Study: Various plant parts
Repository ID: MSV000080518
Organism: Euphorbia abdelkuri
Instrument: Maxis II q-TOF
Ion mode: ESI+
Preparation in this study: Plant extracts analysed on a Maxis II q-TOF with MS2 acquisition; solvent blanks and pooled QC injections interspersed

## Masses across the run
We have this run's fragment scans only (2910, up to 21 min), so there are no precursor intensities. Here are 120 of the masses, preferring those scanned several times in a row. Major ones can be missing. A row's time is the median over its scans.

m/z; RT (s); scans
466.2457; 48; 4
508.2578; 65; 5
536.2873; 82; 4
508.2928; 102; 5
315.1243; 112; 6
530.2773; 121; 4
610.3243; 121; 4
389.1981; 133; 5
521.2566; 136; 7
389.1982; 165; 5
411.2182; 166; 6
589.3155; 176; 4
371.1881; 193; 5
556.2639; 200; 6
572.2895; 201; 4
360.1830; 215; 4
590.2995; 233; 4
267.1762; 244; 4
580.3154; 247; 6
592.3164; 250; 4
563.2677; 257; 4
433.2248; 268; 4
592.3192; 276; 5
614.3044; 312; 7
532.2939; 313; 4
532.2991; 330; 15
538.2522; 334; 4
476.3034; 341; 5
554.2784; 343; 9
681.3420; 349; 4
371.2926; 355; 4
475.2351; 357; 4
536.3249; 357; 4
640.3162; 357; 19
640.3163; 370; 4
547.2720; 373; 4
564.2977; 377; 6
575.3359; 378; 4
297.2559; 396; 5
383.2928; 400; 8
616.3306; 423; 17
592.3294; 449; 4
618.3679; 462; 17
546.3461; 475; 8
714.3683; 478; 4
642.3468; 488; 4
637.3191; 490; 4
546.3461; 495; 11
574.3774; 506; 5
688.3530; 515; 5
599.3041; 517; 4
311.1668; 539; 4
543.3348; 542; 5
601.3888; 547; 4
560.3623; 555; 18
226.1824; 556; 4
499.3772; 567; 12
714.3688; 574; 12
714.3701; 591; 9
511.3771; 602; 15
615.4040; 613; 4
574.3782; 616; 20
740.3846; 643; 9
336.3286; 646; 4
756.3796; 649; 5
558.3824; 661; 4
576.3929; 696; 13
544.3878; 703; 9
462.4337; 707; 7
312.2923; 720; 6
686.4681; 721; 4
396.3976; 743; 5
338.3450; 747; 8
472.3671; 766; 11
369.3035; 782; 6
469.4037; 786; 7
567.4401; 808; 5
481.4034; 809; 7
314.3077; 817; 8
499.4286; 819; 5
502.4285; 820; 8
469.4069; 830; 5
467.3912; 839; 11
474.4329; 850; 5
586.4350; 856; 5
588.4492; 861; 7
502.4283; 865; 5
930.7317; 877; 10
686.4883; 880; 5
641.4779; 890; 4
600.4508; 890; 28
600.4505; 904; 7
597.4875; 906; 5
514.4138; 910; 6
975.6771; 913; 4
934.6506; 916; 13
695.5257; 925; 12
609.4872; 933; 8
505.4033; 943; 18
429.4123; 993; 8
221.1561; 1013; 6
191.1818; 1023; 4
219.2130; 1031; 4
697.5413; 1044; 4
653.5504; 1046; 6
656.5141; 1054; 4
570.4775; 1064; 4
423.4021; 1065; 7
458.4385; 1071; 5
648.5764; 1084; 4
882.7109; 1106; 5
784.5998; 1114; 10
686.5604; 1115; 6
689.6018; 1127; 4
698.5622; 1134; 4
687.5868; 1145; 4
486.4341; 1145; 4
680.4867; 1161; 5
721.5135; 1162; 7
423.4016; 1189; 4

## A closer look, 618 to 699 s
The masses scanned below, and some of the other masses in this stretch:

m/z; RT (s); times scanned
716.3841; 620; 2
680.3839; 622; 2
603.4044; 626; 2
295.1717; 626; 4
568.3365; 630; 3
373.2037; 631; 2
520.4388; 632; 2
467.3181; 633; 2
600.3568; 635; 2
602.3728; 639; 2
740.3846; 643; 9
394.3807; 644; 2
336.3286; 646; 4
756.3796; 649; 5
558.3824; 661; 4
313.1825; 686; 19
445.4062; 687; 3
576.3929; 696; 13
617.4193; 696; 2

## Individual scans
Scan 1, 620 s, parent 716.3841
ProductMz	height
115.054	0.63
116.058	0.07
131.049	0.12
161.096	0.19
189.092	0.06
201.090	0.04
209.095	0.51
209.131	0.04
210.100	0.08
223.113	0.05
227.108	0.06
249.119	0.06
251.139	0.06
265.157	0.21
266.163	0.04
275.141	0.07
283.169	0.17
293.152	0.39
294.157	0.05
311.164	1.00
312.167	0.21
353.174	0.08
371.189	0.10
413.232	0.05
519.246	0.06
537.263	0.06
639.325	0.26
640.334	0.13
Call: C42H54NO9+; most likely C42H50O9 as [M+NH4]+. No structure assigned. Estimated probability 0.78.
Peak assignments:
115.054 C9H7+
131.049 C9H7O+
161.096 C11H13O+
189.092 C12H13O2+
201.090 C13H13O2+
209.095 C15H13O+
209.131 C16H17+
223.113 C16H15O+
227.108 C15H15O2+
265.157 C19H21O+
275.141 C20H19O+
283.169 C19H23O2+
293.152 C20H21O2+
311.164 C20H23O3+
353.174 C22H25O4+
413.232 C25H33O5+
537.263 C35H37O5+ (loss of C7H17NO4)
639.325 C40H47O7+ (loss of C2H7NO2)

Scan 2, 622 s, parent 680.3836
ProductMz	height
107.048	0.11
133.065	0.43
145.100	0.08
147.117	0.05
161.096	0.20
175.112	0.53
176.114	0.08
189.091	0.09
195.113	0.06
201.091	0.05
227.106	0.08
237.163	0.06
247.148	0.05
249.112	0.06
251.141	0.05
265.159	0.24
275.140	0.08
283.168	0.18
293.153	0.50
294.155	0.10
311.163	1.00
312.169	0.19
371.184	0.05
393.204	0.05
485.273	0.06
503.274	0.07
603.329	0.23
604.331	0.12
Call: C39H54NO9+; most likely C39H50O9 as [M+NH4]+. No structure assigned. Estimated probability 0.96. Class: Prenol lipids.
Peak assignments:
107.048 C7H7O+
133.065 C9H9O+
145.100 C11H13+
147.117 C11H15+
161.096 C11H13O+
175.112 C12H15O+
189.091 C12H13O2+
201.091 C13H13O2+
227.106 C15H15O2+
237.163 C18H21+
247.148 C19H19+
249.112 C14H17O4+
251.141 C18H19O+
265.159 C19H21O+
275.140 C20H19O+
283.168 C19H23O2+
293.153 C20H21O2+
311.163 C20H23O3+
371.184 C22H27O5+
393.204 C25H29O4+
503.274 C32H39O5+ (loss of C7H15NO4)
603.329 C37H47O7+ (loss of C2H7NO2)
604.331 C36H46NO7+ (loss of C3H8O2)

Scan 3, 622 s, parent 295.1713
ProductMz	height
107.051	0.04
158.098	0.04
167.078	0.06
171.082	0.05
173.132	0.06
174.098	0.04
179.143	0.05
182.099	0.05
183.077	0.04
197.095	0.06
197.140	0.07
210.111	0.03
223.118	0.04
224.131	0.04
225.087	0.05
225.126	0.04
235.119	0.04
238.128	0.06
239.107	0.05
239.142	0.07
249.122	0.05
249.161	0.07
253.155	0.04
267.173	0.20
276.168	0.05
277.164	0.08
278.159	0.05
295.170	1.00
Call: Ion formula probably C20H23O2+.

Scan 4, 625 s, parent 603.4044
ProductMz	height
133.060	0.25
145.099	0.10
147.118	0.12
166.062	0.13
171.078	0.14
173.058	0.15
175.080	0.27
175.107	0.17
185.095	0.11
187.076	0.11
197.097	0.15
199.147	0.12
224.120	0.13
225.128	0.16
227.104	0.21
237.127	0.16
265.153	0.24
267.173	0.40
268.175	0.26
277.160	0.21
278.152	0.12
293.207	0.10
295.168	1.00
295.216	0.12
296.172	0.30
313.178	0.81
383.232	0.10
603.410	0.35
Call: Ion formula probably C34H55N2O7+. Another ion of the same compound would help confirm this. Estimated probability 0.86.
Peak assignments:
133.060 C4H9N2O3+
145.099 C11H13+
147.118 C11H15+
171.078 C7H11N2O3+
173.058 C11H9O2+
175.107 C7H15N2O3+
185.095 C13H13O+
187.076 C12H11O2+
197.097 C14H13O+
199.147 C15H19+
225.128 C16H17O+
237.127 C17H17O+
265.153 C14H21N2O3+
268.175 C11H26NO6+
277.160 C20H21O+
278.152 C19H20NO+
295.216 C20H27N2+
383.232 C23H31N2O3+

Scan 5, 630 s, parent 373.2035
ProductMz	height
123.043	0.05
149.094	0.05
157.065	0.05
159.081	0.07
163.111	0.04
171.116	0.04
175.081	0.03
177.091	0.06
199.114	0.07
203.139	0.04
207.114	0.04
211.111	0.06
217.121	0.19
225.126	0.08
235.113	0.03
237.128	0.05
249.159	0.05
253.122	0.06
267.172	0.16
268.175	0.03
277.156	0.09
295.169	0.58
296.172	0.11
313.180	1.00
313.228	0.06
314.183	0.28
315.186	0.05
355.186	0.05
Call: C22H29O5+; most likely C22H28O5 as [M+H]+. No structure assigned. Estimated probability 0.70.
Peak assignments:
123.043 C7H7O2+
157.065 C11H9O+
159.081 C11H11O+
177.091 C11H13O2+ (loss of C11H16O3)
211.111 C15H15O+ (loss of C7H14O4)
217.121 C14H17O2+ (loss of C8H12O3)
225.126 C16H17O+ (loss of C6H12O4)
237.128 C17H17O+ (loss of C5H12O4)
253.122 C17H17O2+ (loss of C5H12O3)
267.172 C19H23O+ (loss of C3H6O4)
277.156 C20H21O+
313.180 C20H25O3+ (loss of C2H4O2)
355.186 C22H27O4+ (loss of H2O)

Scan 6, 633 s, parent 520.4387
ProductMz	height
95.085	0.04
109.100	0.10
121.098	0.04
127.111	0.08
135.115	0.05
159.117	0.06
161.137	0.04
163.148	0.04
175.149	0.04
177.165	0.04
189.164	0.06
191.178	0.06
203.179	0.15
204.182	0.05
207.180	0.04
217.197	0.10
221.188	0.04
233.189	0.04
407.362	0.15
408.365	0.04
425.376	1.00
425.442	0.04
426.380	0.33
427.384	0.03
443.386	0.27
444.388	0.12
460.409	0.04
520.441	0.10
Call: C32H58NO4+; most likely C32H54O4 as [M+NH4]+. No structure assigned. Estimated probability 0.98. Class: Prenol lipids.
Peak assignments:
109.100 C8H13+
127.111 C8H15O+
135.115 C10H15+
159.117 C12H15+
163.148 C12H19+
177.165 C13H21+
189.164 C14H21+
191.178 C14H23+
203.179 C15H23+
217.197 C16H25+
221.188 C15H25O+
407.362 C30H47+
425.376 C30H49O+
443.386 C30H51O2+ (loss of C2H7NO2)
460.409 C30H54NO2+ (loss of C2H4O2)
520.441 precursor

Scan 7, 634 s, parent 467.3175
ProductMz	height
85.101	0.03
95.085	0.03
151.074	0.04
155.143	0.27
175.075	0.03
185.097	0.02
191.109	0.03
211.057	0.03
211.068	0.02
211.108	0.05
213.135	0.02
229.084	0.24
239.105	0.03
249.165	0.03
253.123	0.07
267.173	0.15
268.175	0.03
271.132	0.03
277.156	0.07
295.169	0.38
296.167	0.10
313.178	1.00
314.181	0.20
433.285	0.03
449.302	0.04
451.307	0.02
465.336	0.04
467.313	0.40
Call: Ion formula probably C30H43O4+. A better scan would help confirm this. Estimated probability 0.71.
Peak assignments:
155.143 C10H19O+
229.084 C14H13O3+
253.123 C17H17O2+
267.173 C19H23O+
277.156 C20H21O+ (loss of C10H22O3)
313.178 C20H25O3+ (loss of C10H18O)
467.313 precursor

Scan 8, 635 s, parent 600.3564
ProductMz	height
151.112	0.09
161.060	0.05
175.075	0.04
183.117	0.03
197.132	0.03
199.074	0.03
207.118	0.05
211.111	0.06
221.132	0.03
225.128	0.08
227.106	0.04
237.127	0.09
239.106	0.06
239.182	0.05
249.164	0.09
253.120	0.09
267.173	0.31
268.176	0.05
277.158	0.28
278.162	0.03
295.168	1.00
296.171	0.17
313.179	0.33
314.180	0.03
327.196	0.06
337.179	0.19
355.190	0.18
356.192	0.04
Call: C34H50NO8+; most likely C34H46O8 as [M+NH4]+. No structure assigned. Estimated probability 0.90. Class: Prenol lipids. A better scan would help confirm this.
Peak assignments:
151.112 C10H15O+
161.060 C10H9O2+
207.118 C16H15+
211.111 C15H15O+
225.128 C16H17O+
227.106 C15H15O2+
237.127 C17H17O+
239.106 C16H15O2+
249.164 C19H21+
253.120 C17H17O2+
267.173 C19H23O+
277.158 C20H21O+
313.179 C20H25O3+
327.196 C21H27O3+
337.179 C22H25O3+
355.190 C22H27O4+

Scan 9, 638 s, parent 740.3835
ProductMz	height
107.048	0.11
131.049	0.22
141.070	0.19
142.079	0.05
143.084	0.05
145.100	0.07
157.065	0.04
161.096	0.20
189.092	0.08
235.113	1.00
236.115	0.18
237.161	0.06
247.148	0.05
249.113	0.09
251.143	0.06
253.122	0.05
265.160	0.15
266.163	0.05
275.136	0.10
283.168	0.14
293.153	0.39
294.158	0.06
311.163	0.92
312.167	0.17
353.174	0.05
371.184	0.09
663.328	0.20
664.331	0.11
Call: Candidate ion formulas, none certain: C37H58NO14+ 0.16.

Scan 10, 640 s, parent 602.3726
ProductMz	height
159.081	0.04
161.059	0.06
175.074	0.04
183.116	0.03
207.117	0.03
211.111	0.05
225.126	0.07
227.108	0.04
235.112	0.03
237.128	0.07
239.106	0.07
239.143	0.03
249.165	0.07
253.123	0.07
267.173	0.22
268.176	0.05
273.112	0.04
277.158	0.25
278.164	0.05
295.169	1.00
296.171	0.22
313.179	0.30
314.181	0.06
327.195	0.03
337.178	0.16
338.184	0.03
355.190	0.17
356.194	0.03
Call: C34H52NO8+; most likely C34H48O8 as [M+NH4]+. No structure assigned. Estimated probability 0.97. Class: Prenol lipids.
Peak assignments:
159.081 C11H11O+
161.059 C10H9O2+
211.111 C15H15O+
225.126 C16H17O+
227.108 C15H15O2+
237.128 C17H17O+
239.106 C16H15O2+
249.165 C19H21+
253.123 C17H17O2+
267.173 C19H23O+
277.158 C20H21O+
313.179 C20H25O3+
337.178 C22H25O3+
355.190 C22H27O4+

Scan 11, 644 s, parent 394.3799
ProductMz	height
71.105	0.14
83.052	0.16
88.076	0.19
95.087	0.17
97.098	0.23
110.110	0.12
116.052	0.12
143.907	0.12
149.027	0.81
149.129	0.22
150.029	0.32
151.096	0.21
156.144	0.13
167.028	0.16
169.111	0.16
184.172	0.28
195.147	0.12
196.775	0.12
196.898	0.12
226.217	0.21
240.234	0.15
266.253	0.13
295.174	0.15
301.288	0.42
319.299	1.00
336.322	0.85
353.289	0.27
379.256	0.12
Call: Small ions: 88.076 C4H10NO+.

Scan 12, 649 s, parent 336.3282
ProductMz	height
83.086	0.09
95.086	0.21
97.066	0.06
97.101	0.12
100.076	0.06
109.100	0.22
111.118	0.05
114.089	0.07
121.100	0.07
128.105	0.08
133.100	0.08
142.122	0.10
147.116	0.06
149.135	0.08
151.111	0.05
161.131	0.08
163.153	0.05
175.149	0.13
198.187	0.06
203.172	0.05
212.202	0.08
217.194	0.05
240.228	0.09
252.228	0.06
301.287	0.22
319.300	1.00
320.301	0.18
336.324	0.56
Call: Tentatively the lipid FA 22:2 amide (C22H41NO, [M+H]+). Estimated probability 0.75.
Peak assignments:
83.086 C6H11+
95.086 C7H11+
97.066 C6H9O+
97.101 C7H13+
100.076 C5H10NO+
109.100 C8H13+
111.118 C8H15+
121.100 C9H13+
128.105 C7H14NO+
133.100 C10H13+
142.122 C8H16NO+ (loss of C14H26)
147.116 C11H15+
151.111 C10H15O+ (loss of C12H27N)
161.131 C12H17+
175.149 C13H19+
212.202 C13H26NO+ (loss of C9H16)
301.287 C22H37+ (loss of H2O + NH3)
319.300 C22H39O+ (loss of NH3)
336.324 precursor

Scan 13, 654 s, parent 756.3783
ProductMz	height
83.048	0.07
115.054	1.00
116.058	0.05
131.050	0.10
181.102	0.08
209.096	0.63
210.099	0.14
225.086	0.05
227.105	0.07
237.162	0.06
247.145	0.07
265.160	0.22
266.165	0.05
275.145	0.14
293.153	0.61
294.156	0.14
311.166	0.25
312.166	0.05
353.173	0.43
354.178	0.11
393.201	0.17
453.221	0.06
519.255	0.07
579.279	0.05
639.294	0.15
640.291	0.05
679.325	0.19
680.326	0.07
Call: Candidate ion formulas, none certain: C37H58NO15+ 0.17.

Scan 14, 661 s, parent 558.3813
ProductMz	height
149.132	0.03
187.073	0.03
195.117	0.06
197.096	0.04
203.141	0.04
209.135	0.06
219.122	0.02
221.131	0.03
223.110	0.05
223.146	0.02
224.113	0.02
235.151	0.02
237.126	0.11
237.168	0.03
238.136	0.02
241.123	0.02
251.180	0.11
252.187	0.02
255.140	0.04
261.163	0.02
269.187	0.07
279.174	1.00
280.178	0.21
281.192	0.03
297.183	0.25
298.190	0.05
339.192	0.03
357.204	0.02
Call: Candidate ion formulas, none certain: C33H52NO6+ 0.37.

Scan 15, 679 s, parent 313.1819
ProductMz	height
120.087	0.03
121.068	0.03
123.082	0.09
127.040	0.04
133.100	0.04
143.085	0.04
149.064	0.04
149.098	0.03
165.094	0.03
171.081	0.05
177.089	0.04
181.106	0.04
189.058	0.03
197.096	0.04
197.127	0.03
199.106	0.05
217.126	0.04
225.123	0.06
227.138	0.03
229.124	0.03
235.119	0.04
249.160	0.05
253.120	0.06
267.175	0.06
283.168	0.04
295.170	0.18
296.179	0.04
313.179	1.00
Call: Ion formula probably C20H25O3+.

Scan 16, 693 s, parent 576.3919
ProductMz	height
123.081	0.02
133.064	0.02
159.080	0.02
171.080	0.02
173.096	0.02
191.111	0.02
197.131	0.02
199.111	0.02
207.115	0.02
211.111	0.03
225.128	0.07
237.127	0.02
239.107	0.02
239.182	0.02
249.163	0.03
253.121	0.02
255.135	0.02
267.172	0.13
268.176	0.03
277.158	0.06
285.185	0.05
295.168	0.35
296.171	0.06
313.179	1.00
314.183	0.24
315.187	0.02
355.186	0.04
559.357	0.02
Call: C33H54NO7+; most likely C33H50O7 as [M+NH4]+. No structure assigned. A better scan would help confirm this. Estimated probability 0.74.
Peak assignments:
225.128 C16H17O+
267.172 C19H23O+
277.158 C20H21O+
285.185 C19H25O2+
313.179 C20H25O3+

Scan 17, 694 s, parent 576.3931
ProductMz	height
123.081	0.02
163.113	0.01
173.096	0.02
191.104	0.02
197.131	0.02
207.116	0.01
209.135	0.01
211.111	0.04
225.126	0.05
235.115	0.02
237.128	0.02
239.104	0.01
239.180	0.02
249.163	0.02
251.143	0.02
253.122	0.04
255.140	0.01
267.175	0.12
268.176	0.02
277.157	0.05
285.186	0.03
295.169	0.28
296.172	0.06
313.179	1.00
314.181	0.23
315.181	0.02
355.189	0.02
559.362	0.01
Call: C33H54NO7+; most likely C33H50O7 as [M+NH4]+. No structure assigned. A better scan would help confirm this. Estimated probability 0.71.
Peak assignments:
225.126 C16H17O+
267.175 C19H23O+
277.157 C20H21O+
313.179 C20H25O3+

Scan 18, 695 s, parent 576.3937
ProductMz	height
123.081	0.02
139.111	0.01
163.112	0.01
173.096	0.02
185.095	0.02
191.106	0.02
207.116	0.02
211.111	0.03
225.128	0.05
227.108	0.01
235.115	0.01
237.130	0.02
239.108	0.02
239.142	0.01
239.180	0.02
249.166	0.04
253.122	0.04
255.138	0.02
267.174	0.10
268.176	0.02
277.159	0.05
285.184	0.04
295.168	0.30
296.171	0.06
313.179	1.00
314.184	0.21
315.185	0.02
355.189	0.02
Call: Ion formula probably C33H54NO7+. A better scan would help confirm this. Estimated probability 0.57.
Peak assignments:
225.128 C16H17O+
267.174 C19H23O+
277.159 C20H21O+
285.184 C19H25O2+
313.179 C20H25O3+

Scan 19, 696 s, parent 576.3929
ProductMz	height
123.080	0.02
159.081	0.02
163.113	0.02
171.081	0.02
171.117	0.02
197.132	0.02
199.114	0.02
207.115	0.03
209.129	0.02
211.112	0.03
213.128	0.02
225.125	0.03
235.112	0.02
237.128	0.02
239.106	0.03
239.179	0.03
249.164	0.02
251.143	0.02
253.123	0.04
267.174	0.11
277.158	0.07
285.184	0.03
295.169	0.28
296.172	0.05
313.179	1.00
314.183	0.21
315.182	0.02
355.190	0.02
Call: Ion formula probably C33H54NO7+. A better scan would help confirm this. Estimated probability 0.73.
Peak assignments:
267.174 C19H23O+
277.158 C20H21O+
313.179 C20H25O3+

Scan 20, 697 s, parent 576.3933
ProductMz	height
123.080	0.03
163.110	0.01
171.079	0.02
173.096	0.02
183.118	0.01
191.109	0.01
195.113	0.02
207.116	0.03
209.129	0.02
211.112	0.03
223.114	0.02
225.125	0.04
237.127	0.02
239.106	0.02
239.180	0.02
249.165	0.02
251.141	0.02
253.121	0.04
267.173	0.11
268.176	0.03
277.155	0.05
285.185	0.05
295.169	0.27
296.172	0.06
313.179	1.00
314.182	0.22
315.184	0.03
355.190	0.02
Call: Ion formula probably C33H54NO7+. A better scan would help confirm this. Estimated probability 0.65.
Peak assignments:
267.173 C19H23O+
277.155 C20H21O+
285.185 C19H25O2+
313.179 C20H25O3+

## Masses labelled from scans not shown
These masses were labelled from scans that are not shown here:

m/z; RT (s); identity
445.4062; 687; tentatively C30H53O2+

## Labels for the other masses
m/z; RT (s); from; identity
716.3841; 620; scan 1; probably C42H50O9 [M+NH4]+
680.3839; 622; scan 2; probably C39H50O9 [M+NH4]+
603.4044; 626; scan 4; tentatively C34H55N2O7+
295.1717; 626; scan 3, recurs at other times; tentatively C20H23O2+ (perhaps background, or a peak's tail)
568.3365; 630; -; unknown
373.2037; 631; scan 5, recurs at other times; probably C22H28O5 [M+H]+ (perhaps background, or a peak's tail)
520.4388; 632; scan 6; probably C32H54O4 [M+NH4]+
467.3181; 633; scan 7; tentatively C30H43O4+
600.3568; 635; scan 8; probably C34H46O8 [M+NH4]+
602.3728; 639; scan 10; probably C34H48O8 [M+NH4]+
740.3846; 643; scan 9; unknown
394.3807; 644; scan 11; unknown
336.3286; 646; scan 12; tentatively FA 22:2 amide, C22H41NO [M+H]+, usually a lab contaminant
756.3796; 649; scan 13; unknown
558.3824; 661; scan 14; unknown
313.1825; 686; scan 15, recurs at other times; tentatively C20H25O3+ (perhaps background, or a peak's tail)
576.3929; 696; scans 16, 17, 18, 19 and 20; probably C33H50O7 [M+NH4]+
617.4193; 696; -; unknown